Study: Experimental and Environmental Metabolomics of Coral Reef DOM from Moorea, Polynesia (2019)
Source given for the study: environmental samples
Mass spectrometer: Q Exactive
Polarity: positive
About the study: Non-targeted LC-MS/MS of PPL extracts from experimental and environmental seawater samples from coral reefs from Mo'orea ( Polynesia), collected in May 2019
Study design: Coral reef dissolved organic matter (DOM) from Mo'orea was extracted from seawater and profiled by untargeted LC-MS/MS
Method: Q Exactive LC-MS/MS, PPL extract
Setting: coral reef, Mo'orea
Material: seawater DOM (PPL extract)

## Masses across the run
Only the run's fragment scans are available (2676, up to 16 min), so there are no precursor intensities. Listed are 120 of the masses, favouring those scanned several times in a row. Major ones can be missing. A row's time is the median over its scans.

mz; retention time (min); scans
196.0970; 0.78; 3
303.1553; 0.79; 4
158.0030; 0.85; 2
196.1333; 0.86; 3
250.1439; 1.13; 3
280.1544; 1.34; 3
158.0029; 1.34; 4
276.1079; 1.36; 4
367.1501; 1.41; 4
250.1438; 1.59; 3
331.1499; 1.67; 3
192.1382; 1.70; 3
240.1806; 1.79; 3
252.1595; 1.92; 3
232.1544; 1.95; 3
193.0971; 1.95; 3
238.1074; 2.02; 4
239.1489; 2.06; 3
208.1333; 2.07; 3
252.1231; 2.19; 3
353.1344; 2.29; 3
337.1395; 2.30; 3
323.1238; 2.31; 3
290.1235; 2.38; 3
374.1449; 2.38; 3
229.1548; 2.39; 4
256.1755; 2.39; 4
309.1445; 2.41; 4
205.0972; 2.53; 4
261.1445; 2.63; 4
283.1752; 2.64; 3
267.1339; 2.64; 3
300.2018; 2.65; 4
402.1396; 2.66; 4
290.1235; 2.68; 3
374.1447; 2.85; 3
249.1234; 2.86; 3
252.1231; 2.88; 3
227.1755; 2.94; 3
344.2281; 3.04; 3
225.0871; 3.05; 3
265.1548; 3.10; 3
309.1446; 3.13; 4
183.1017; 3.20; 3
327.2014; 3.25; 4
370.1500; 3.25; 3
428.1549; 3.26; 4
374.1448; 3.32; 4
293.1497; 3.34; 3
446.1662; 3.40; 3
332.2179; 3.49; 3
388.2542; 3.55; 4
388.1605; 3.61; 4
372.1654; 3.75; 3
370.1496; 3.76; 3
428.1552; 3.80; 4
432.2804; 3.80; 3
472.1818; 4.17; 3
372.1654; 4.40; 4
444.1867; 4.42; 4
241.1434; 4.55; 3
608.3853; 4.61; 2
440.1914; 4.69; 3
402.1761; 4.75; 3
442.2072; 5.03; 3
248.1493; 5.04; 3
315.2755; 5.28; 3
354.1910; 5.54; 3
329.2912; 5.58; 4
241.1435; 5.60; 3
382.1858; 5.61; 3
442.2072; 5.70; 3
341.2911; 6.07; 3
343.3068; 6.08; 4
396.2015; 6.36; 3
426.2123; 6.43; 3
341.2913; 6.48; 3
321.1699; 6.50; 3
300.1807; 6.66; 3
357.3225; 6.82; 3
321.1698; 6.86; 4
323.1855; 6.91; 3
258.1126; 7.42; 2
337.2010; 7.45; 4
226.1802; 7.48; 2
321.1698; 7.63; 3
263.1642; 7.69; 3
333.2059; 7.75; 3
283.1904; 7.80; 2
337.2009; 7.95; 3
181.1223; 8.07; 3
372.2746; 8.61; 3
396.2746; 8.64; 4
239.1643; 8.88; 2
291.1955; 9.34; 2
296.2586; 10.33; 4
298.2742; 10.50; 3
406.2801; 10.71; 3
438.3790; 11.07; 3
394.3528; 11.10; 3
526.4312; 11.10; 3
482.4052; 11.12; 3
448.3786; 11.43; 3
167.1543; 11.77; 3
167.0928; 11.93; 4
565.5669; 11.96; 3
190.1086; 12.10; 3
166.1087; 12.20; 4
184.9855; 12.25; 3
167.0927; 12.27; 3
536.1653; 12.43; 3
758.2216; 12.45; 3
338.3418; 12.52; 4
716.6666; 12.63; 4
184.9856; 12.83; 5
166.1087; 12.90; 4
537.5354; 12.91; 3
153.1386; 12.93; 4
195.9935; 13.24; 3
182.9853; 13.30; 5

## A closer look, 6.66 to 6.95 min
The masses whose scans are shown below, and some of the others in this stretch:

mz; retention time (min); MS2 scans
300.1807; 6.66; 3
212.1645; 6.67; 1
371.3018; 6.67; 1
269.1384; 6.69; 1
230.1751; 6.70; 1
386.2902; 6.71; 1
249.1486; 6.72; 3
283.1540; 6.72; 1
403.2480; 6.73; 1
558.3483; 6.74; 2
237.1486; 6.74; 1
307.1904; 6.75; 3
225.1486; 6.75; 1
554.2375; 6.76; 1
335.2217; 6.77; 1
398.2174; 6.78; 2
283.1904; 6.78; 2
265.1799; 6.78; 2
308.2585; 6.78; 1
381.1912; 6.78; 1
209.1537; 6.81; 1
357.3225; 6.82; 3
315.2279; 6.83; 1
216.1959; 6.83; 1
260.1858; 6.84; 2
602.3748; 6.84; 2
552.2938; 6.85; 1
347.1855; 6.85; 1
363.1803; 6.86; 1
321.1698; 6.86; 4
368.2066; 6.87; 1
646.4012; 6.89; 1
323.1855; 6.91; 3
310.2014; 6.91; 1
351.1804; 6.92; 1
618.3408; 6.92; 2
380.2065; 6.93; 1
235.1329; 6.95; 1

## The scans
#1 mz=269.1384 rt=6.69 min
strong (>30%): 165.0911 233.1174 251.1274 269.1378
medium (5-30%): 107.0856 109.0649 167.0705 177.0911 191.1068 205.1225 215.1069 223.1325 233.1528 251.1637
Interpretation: Composition C14H21O5+; not identified further.
Peaks: 269.1378: precursor; 251.1274: C14H19O4+ (H2O lost); 233.1174: C14H17O3+ (2 H2O lost); 223.1325: C13H19O3+ (CH2O2 lost); 215.1069: C14H15O2+ (3 H2O lost); 205.1225: C13H17O2+ (CH2O2 + H2O lost); 191.1068: C12H15O2+ (C2H6O3 lost); 177.0911: C11H13O2+ (C3H8O3 lost); 167.0705: C9H11O3+; 165.0911: C10H13O2+; 109.0649: C7H9O+; 107.0856: C8H11+

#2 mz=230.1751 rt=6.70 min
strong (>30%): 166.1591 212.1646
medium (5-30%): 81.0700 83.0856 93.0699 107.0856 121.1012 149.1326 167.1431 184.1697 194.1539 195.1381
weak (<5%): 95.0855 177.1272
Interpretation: Ion C12H24NO3+, likely [M+H]+ of C12H23NO3; structure open. Class: Fatty Acyls.
Chance of each structure for C12H23NO3 [M+H]+: 0.21 12-amino-12-oxododecanoic acid, NC(=O)CCCCCCCCCCC(=O)O (in silico); 0.79 not listed
Peaks: 212.1646: C12H22NO2+ (H2O lost); 195.1381: C12H19O2+ (H2O + NH3 lost); 194.1539: C12H20NO+ (2 H2O lost); 184.1697: C11H22NO+ (CH2O2 lost); 177.1272: C12H17O+ (2 H2O + NH3 lost); 167.1431: C11H19O+ (CH5NO2 lost); 166.1591: C11H20N+ (CH2O2 + H2O lost); 149.1326: C11H17+; 121.1012: C9H13+; 107.0856: C8H11+; 95.0855: C7H11+; 93.0699: C7H9+; 83.0856: C6H11+; 81.0700: C6H9+

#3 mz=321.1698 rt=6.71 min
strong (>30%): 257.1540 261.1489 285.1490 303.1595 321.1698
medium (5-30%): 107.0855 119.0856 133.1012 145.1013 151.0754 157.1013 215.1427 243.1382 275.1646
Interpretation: Composition C18H25O5+; not identified further.
Peaks: 321.1698: precursor; 303.1595: C18H23O4+ (H2O lost); 285.1490: C18H21O3+ (2 H2O lost); 275.1646: C17H23O3+ (CH2O2 lost); 261.1489: C16H21O3+ (C2H4O2 lost); 257.1540: C17H21O2+ (CH2O2 + H2O lost); 243.1382: C16H19O2+ (C2H6O3 lost); 215.1427: C15H19O+; 157.1013: C12H13+; 151.0754: C9H11O2+; 145.1013: C11H13+; 133.1012: C10H13+; 119.0856: C9H11+; 107.0855: C8H11+

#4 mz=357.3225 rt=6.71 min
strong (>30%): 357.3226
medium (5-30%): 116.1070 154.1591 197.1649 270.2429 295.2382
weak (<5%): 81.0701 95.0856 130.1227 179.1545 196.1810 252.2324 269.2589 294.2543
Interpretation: Fragments with one fitting formula: 154.1591 C10H20N+, 130.1227 C7H16NO+, 116.1070 C6H14NO+, 95.0856 C7H11+, 81.0701 C6H9+. Formula candidates: C19H41N4O2+, score 0.32.

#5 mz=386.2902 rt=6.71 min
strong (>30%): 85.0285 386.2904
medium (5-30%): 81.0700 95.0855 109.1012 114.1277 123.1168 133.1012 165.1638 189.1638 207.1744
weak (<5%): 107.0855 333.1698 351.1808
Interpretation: Level 3: CAR 14:1;O | C21H39NO5 | [M+H]+.
Peaks: 386.2904: precursor; 207.1744: C14H23O+; 189.1638: C14H21+; 165.1638: C12H21+; 133.1012: C10H13+; 123.1168: C9H15+; 114.1277: C7H16N+; 109.1012: C8H13+; 107.0855: C8H11+; 95.0855: C7H11+; 85.0285: C4H5O2+; 81.0700: C6H9+

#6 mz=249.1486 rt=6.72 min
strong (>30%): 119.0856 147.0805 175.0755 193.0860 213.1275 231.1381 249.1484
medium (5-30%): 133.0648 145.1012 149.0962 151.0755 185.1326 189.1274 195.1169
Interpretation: Ion C15H21O3+, likely [M+H]+ of C15H20O3; structure open.
Peaks: 249.1484: precursor; 231.1381: C15H19O2+ (H2O lost); 213.1275: C15H17O+ (2 H2O lost); 195.1169: C15H15+ (3 H2O lost); 193.0860: C11H13O3+ (C4H8 lost); 189.1274: C13H17O+ (C2H4O2 lost); 185.1326: C14H17+ (CH2O2 + H2O lost); 175.0755: C11H11O2+ (C4H10O lost); 151.0755: C9H11O2+ (C6H10O lost); 149.0962: C10H13O+; 147.0805: C10H11O+; 145.1012: C11H13+; 133.0648: C9H9O+; 119.0856: C9H11+

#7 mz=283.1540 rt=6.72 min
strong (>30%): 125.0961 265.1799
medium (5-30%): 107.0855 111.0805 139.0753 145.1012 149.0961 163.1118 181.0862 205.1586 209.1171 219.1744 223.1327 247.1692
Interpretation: Ion C15H23O5+, likely [M+H]+ of C15H22O5; structure open.
Chance of each structure for C15H22O5 [M+H]+: 0.15 artemisinin, CC1CCC2C(C)C(=O)OC3OC4(C)CCC1C32OO4; 0.05 CC1CCC2C(C)C(=O)OC23C2OOC(C)(CCC13)O2; 0.05 CC1CCC2CC(=O)OC3(C)OC4(C)CCC1C23OO4; 0.04 CC1CCC2C(C)(C=O)OC3OC4(C)CCC1C32OO4; 0.03 CC1C2(O)CC34CC(=O)OC3(CC(O)C4C)C1(C)CO2; 0.68 not listed
Peaks: 223.1327: C13H19O3+ (C2H4O2 lost); 209.1171: C12H17O3+ (C3H6O2 lost); 205.1586: C14H21O+ (CH2O4 lost); 181.0862: C10H13O3+; 163.1118: C11H15O+; 149.0961: C10H13O+; 145.1012: C11H13+; 139.0753: C8H11O2+; 125.0961: C8H13O+; 111.0805: C7H11O+; 107.0855: C8H11+

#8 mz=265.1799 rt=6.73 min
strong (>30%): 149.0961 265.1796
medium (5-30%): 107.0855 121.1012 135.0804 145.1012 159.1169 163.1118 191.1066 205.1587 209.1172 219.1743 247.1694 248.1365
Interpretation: Composition C16H25O3+; not identified further.
Peaks: 265.1796: precursor; 247.1694: C16H23O2+ (H2O lost); 219.1743: C15H23O+ (CH2O2 lost); 209.1172: C12H17O3+ (C4H8 lost); 205.1587: C14H21O+ (C2H4O2 lost); 191.1066: C12H15O2+ (C4H10O lost); 163.1118: C11H15O+; 159.1169: C12H15+; 149.0961: C10H13O+; 145.1012: C11H13+; 135.0804: C9H11O+; 121.1012: C9H13+; 107.0855: C8H11+

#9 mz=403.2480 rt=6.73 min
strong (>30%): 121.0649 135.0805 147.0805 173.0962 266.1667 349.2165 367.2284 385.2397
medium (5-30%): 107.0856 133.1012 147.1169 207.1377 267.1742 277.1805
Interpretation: Ion C24H35O5+, likely [M+H]+ of C24H34O5; structure open. Class: Steroids and steroid derivatives.
Peaks: 349.2165: C24H29O2+ (3 H2O lost); 277.1805: C17H25O3+; 267.1742: C19H23O+; 266.1667: C19H22O+•; 207.1377: C13H19O2+; 173.0962: C12H13O+; 147.1169: C11H15+; 147.0805: C10H11O+; 135.0805: C9H11O+; 133.1012: C10H13+; 121.0649: C8H9O+; 107.0856: C8H11+

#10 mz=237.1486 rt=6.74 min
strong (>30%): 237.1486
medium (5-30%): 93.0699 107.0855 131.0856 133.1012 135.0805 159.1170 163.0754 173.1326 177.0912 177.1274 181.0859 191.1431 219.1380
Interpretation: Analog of parthenolide (C=C1C(=O)OC2C1CCC(C)=CCCC1(C)OC21); mass difference -12.0000, -C. Ion C14H21O3+, neutral C14H20O3. The formula is firmer than the structure.
Peaks: 237.1486: precursor; 219.1380: C14H19O2+ (H2O lost); 191.1431: C13H19O+ (CH2O2 lost); 177.1274: C12H17O+ (C2H4O2 lost); 177.0912: C11H13O2+ (C3H8O lost); 173.1326: C13H17+ (CH2O2 + H2O lost); 163.0754: C10H11O2+ (C4H10O lost); 159.1170: C12H15+ (C2H6O3 lost); 135.0805: C9H11O+; 133.1012: C10H13+; 131.0856: C10H11+; 107.0855: C8H11+; 93.0699: C7H9+

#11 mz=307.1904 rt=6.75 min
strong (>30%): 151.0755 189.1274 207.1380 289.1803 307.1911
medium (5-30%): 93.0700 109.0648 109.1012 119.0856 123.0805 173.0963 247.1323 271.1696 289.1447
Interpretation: Composition C18H27O4+; not identified further.
Peaks: 307.1911: precursor; 289.1803: C18H25O3+ (H2O lost); 271.1696: C18H23O2+ (2 H2O lost); 247.1323: C15H19O3+ (C3H8O lost); 207.1380: C13H19O2+; 189.1274: C13H17O+; 173.0963: C12H13O+; 151.0755: C9H11O2+; 123.0805: C8H11O+; 119.0856: C9H11+; 109.1012: C8H13+; 109.0648: C7H9O+; 93.0700: C7H9+

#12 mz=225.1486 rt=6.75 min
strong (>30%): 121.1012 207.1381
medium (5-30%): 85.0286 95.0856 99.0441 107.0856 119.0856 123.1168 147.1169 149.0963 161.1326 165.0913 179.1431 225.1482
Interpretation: Ion C13H21O3+, likely [M+H]+ of C13H20O3; structure open.
Peaks: 225.1482: precursor; 207.1381: C13H19O2+ (H2O lost); 179.1431: C12H19O+ (CH2O2 lost); 165.0913: C10H13O2+ (C3H8O lost); 161.1326: C12H17+ (CH2O2 + H2O lost); 149.0963: C10H13O+ (C3H8O2 lost); 147.1169: C11H15+ (C2H6O3 lost); 123.1168: C9H15+; 121.1012: C9H13+; 119.0856: C9H11+; 107.0856: C8H11+; 99.0441: C5H7O2+; 95.0856: C7H11+; 85.0286: C4H5O2+

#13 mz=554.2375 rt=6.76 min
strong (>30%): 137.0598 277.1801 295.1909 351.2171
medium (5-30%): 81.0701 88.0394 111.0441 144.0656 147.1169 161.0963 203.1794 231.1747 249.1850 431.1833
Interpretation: Fragments with one fitting formula: 147.1169 C11H15+, 144.0656 C6H10NO3+, 137.0598 C8H9O2+, 111.0441 C6H7O2+, 88.0394 C3H6NO2+, 81.0701 C6H9+. Formula candidates: C30H36NO9+, score 0.11.

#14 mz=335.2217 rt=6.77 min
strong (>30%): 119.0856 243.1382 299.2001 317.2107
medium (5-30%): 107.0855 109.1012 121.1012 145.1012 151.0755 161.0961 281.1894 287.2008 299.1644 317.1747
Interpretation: Ion C20H31O4+, likely [M+H]+ of C20H30O4; structure open.
Peaks: 317.2107: C20H29O3+ (H2O lost); 299.2001: C20H27O2+ (2 H2O lost); 287.2008: C19H27O2+ (CH4O2 lost); 281.1894: C20H25O+ (3 H2O lost); 161.0961: C11H13O+; 151.0755: C9H11O2+; 145.1012: C11H13+; 121.1012: C9H13+; 119.0856: C9H11+; 109.1012: C8H13+; 107.0855: C8H11+

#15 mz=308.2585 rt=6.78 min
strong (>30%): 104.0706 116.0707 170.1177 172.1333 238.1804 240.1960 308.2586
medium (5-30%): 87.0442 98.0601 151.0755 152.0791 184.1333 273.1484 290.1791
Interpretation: Tentative composition C19H34NO2+.
Peaks: 308.2586: precursor; 240.1960: C14H26NO2+ (C5H8 lost); 238.1804: C14H24NO2+ (C5H10 lost); 184.1333: C10H18NO2+; 172.1333: C9H18NO2+; 170.1177: C9H16NO2+; 151.0755: C9H11O2+; 116.0707: C5H10NO2+; 104.0706: C4H10NO2+; 98.0601: C5H8NO+; 87.0442: C4H7O2+

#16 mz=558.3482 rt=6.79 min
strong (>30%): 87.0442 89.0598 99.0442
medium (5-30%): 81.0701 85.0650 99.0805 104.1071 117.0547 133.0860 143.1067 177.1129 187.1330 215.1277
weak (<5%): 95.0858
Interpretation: Ion C25H52NO12+, likely [M+NH4]+ of C25H48O12; structure open.
Peaks: 215.1277: C11H19O4+; 187.1330: C10H19O3+; 177.1129: C8H17O4+; 143.1067: C8H15O2+; 133.0860: C6H13O3+; 117.0547: C5H9O3+; 99.0805: C6H11O+; 99.0442: C5H7O2+; 95.0858: C7H11+; 89.0598: C4H9O2+; 87.0442: C4H7O2+; 85.0650: C5H9O+; 81.0701: C6H9+

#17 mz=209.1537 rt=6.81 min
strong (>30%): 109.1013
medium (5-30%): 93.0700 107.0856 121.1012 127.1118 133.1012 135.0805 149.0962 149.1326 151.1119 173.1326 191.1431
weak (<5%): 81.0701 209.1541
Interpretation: Composition C13H21O2+; not identified further.
Peaks: 209.1541: precursor; 191.1431: C13H19O+ (H2O lost); 173.1326: C13H17+ (2 H2O lost); 151.1119: C10H15O+ (C3H6O lost); 149.1326: C11H17+ (C2H4O2 lost); 149.0962: C10H13O+ (C3H8O lost); 135.0805: C9H11O+ (C4H10O lost); 133.1012: C10H13+ (C3H8O2 lost); 127.1118: C8H15O+ (C5H6O lost); 121.1012: C9H13+ (C4H8O2 lost); 109.1013: C8H13+; 107.0856: C8H11+; 93.0700: C7H9+; 81.0701: C6H9+

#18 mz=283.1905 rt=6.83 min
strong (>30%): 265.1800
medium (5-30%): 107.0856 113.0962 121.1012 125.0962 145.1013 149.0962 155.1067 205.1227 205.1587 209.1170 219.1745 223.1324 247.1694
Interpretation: Ion C16H27O4+, likely [M+H]+ of C16H26O4; structure open.
Peaks: 265.1800: C16H25O3+ (H2O lost); 247.1694: C16H23O2+ (2 H2O lost); 223.1324: C13H19O3+ (C3H8O lost); 219.1745: C15H23O+ (CH2O2 + H2O lost); 209.1170: C12H17O3+ (C4H10O lost); 205.1587: C14H21O+ (C2H6O3 lost); 205.1227: C13H17O2+; 155.1067: C9H15O2+; 149.0962: C10H13O+; 145.1013: C11H13+; 125.0962: C8H13O+; 121.1012: C9H13+; 113.0962: C7H13O+; 107.0856: C8H11+

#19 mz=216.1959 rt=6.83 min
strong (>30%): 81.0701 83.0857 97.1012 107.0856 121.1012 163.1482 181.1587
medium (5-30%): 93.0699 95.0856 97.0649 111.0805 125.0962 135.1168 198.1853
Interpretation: Composition C12H26NO2+; not identified further.
Peaks: 198.1853: C12H24NO+ (H2O lost); 181.1587: C12H21O+ (H2O + NH3 lost); 163.1482: C12H19+ (2 H2O + NH3 lost); 135.1168: C10H15+; 121.1012: C9H13+; 111.0805: C7H11O+; 107.0856: C8H11+; 97.1012: C7H13+; 97.0649: C6H9O+; 95.0856: C7H11+; 93.0699: C7H9+; 83.0857: C6H11+; 81.0701: C6H9+

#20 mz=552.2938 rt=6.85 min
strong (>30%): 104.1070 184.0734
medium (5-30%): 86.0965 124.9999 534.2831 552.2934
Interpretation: Formula candidates: C30H43NNaO7+, score 0.68. Top candidate: [M+Na]+ of C30H43NO7. Assuming C30H43NNaO7+: fragment formulas: 534.2831 C30H41NNaO6+, 104.1070 C5H14NO+, 86.0965 C5H12N+.

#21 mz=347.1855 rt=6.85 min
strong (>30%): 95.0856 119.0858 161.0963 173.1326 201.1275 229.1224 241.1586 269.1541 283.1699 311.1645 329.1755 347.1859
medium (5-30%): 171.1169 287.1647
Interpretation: Composition C20H27O5+; not identified further.
Peaks: 347.1859: precursor; 329.1755: C20H25O4+ (H2O lost); 311.1645: C20H23O3+ (2 H2O lost); 287.1647: C18H23O3+ (C2H4O2 lost); 283.1699: C19H23O2+ (CH2O2 + H2O lost); 269.1541: C18H21O2+ (C2H6O3 lost); 241.1586: C17H21O+; 229.1224: C15H17O2+; 201.1275: C14H17O+; 173.1326: C13H17+; 171.1169: C13H15+; 161.0963: C11H13O+; 119.0858: C9H11+; 95.0856: C7H11+

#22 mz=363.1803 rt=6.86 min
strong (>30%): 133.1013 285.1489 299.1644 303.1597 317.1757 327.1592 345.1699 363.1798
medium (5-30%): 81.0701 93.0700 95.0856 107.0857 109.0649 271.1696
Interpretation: Composition C20H27O6+; not identified further.
Peaks: 363.1798: precursor; 345.1699: C20H25O5+ (H2O lost); 327.1592: C20H23O4+ (2 H2O lost); 317.1757: C19H25O4+ (CH2O2 lost); 303.1597: C18H23O4+ (C2H4O2 lost); 299.1644: C19H23O3+ (CH2O2 + H2O lost); 285.1489: C18H21O3+ (C2H6O3 lost); 271.1696: C18H23O2+ (C2H4O4 lost); 133.1013: C10H13+; 109.0649: C7H9O+; 107.0857: C8H11+; 95.0856: C7H11+; 93.0700: C7H9+; 81.0701: C6H9+

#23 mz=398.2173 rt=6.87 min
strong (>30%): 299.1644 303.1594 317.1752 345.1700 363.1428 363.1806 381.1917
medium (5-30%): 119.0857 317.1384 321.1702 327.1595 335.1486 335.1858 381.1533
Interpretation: Ion C20H32NO7+, likely [M+NH4]+ of C20H28O7; structure open.
Peaks: 381.1917: C20H29O7+ (NH3 lost); 363.1806: C20H27O6+ (H2O + NH3 lost); 345.1700: C20H25O5+ (2 H2O + NH3 lost); 335.1858: C19H27O5+ (CH5NO2 lost); 335.1486: C18H23O6+; 327.1595: C20H23O4+; 321.1702: C18H25O5+ (C2H7NO2 lost); 317.1752: C19H25O4+; 317.1384: C18H21O5+; 303.1594: C18H23O4+; 299.1644: C19H23O3+; 119.0857: C9H11+

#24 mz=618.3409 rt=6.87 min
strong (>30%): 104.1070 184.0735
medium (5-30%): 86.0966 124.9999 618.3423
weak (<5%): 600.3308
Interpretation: Formula candidates: C30H53NO10P+, score 0.80. Top candidate: [M+H]+ of C30H52NO10P. Assuming C30H53NO10P+: assigned ions: 600.3308 C30H51NO9P+, 184.0735 C5H15NO4P+, 124.9999 C2H6O4P+, 104.1070 C5H14NO+, 86.0966 C5H12N+.

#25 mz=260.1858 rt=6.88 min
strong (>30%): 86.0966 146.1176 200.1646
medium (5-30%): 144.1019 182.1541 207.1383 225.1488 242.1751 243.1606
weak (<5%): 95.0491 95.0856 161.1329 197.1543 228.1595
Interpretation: Composition C13H26NO4+; not identified further. Class: Carboxylic acids and derivatives.
Peaks: 242.1751: C13H24NO3+ (H2O lost); 228.1595: C12H22NO3+ (CH4O lost); 225.1488: C13H21O3+ (H2O + NH3 lost); 207.1383: C13H19O2+ (2 H2O + NH3 lost); 200.1646: C11H22NO2+ (C2H4O2 lost); 182.1541: C11H20NO+ (C2H6O3 lost); 146.1176: C7H16NO2+; 144.1019: C7H14NO2+; 86.0966: C5H12N+

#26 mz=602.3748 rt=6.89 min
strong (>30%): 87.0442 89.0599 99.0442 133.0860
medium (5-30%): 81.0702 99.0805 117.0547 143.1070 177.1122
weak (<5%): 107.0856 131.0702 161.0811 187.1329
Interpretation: Ion C27H56NO13+, likely [M+NH4]+ of C27H52O13; structure open.
Peaks: 187.1329: C10H19O3+; 177.1122: C8H17O4+; 143.1070: C8H15O2+; 133.0860: C6H13O3+; 131.0702: C6H11O3+; 117.0547: C5H9O3+; 99.0805: C6H11O+; 99.0442: C5H7O2+; 89.0599: C4H9O2+; 87.0442: C4H7O2+; 81.0702: C6H9+

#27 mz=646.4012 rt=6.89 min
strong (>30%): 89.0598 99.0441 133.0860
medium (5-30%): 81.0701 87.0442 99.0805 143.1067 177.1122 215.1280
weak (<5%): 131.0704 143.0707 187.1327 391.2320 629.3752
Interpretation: Ion C29H60NO14+, likely [M+NH4]+ of C29H56O14; structure open. Class: Carboxylic acids and derivatives.
Chance of each structure for C29H56O14 [M+NH4]+: 0.21 C#CCOCCOCCOCCOCCOCCOCCOCCOCCOCCOCCOCCOCCOCCO; 0.79 not listed
Peaks: 215.1280: C11H19O4+; 177.1122: C8H17O4+; 143.1067: C8H15O2+; 133.0860: C6H13O3+; 99.0805: C6H11O+; 99.0441: C5H7O2+; 89.0598: C4H9O2+; 87.0442: C4H7O2+; 81.0701: C6H9+

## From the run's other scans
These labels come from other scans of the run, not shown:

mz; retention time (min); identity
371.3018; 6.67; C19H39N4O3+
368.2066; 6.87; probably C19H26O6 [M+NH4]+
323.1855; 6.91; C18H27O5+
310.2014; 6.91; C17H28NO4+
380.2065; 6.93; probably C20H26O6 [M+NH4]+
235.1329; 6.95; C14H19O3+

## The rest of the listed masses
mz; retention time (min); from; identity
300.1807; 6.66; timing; probably [M+NH4]+ of the molecule that gives 283.1540 (C15H22O5)
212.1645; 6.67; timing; probably [M+H-H2O]+ of the molecule that gives 230.1751 (C12H23NO3)
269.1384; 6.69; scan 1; C14H21O5+
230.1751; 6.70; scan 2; probably C12H23NO3 [M+H]+
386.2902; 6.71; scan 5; CAR 14:1;O, C21H39NO5 [M+H]+
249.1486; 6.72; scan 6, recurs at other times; probably C15H20O3 [M+H]+ (perhaps background, or a peak's tail)
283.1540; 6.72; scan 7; probably C15H22O5 [M+H]+
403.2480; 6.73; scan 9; probably C24H34O5 [M+H]+
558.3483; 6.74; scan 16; probably C25H48O12 [M+NH4]+, in a PEG-type series, so probably a contaminant
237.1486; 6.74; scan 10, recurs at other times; C14H21O3+ (perhaps background, or a peak's tail)
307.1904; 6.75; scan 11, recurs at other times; C18H27O4+ (perhaps background, or a peak's tail)
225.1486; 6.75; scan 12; probably C13H20O3 [M+H]+
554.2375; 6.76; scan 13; unassigned
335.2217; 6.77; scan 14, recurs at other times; probably C20H30O4 [M+H]+ (perhaps background, or a peak's tail)
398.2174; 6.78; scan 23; probably C20H28O7 [M+NH4]+
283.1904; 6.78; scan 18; probably C16H26O4 [M+H]+
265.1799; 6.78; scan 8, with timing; probably [M+H-H2O]+ of the molecule that gives 283.1904 (C16H26O4)
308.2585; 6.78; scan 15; tentatively C19H34NO2+
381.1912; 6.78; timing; probably [M+H]+ of the molecule that gives 398.2174 (C20H28O7)
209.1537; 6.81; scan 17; C13H21O2+
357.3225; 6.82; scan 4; unassigned
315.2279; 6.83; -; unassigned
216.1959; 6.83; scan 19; C12H26NO2+
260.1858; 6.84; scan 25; C13H26NO4+
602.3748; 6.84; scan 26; probably C27H52O13 [M+NH4]+, in a PEG-type series, so probably a contaminant
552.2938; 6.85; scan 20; unassigned
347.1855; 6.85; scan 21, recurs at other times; C20H27O5+ (perhaps background, or a peak's tail)
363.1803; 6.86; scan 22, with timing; probably [M+H-H2O]+ of the molecule that gives 398.2174 (C20H28O7)
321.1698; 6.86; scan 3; C18H25O5+
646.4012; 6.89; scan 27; probably C29H56O14 [M+NH4]+, in a PEG-type series, so probably a contaminant
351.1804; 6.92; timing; probably [M+H]+ of the molecule that gives 368.2066 (C19H26O6)
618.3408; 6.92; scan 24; unassigned

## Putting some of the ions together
- At 6.70 min, 2 masses probably come from one molecule, C12H23NO3: 230.1751 [M+H]+ and 212.1645 [M+H-H2O]+.
- At 6.72 min, 2 masses probably come from one molecule, C15H22O5: 283.1540 [M+H]+ and 300.1807 [M+NH4]+.
- At 6.78 min, 3 masses probably come from one molecule, C20H28O7: 398.2174 [M+NH4]+, 381.1912 [M+H]+ and 363.1803 [M+H-H2O]+.
- At 6.78 min, 2 masses probably come from one molecule, C16H26O4: 283.1904 [M+H]+ and 265.1799 [M+H-H2O]+.
- At 6.87 min, 2 masses probably come from one molecule, C19H26O6: 368.2066 [M+NH4]+ and 351.1804 [M+H]+.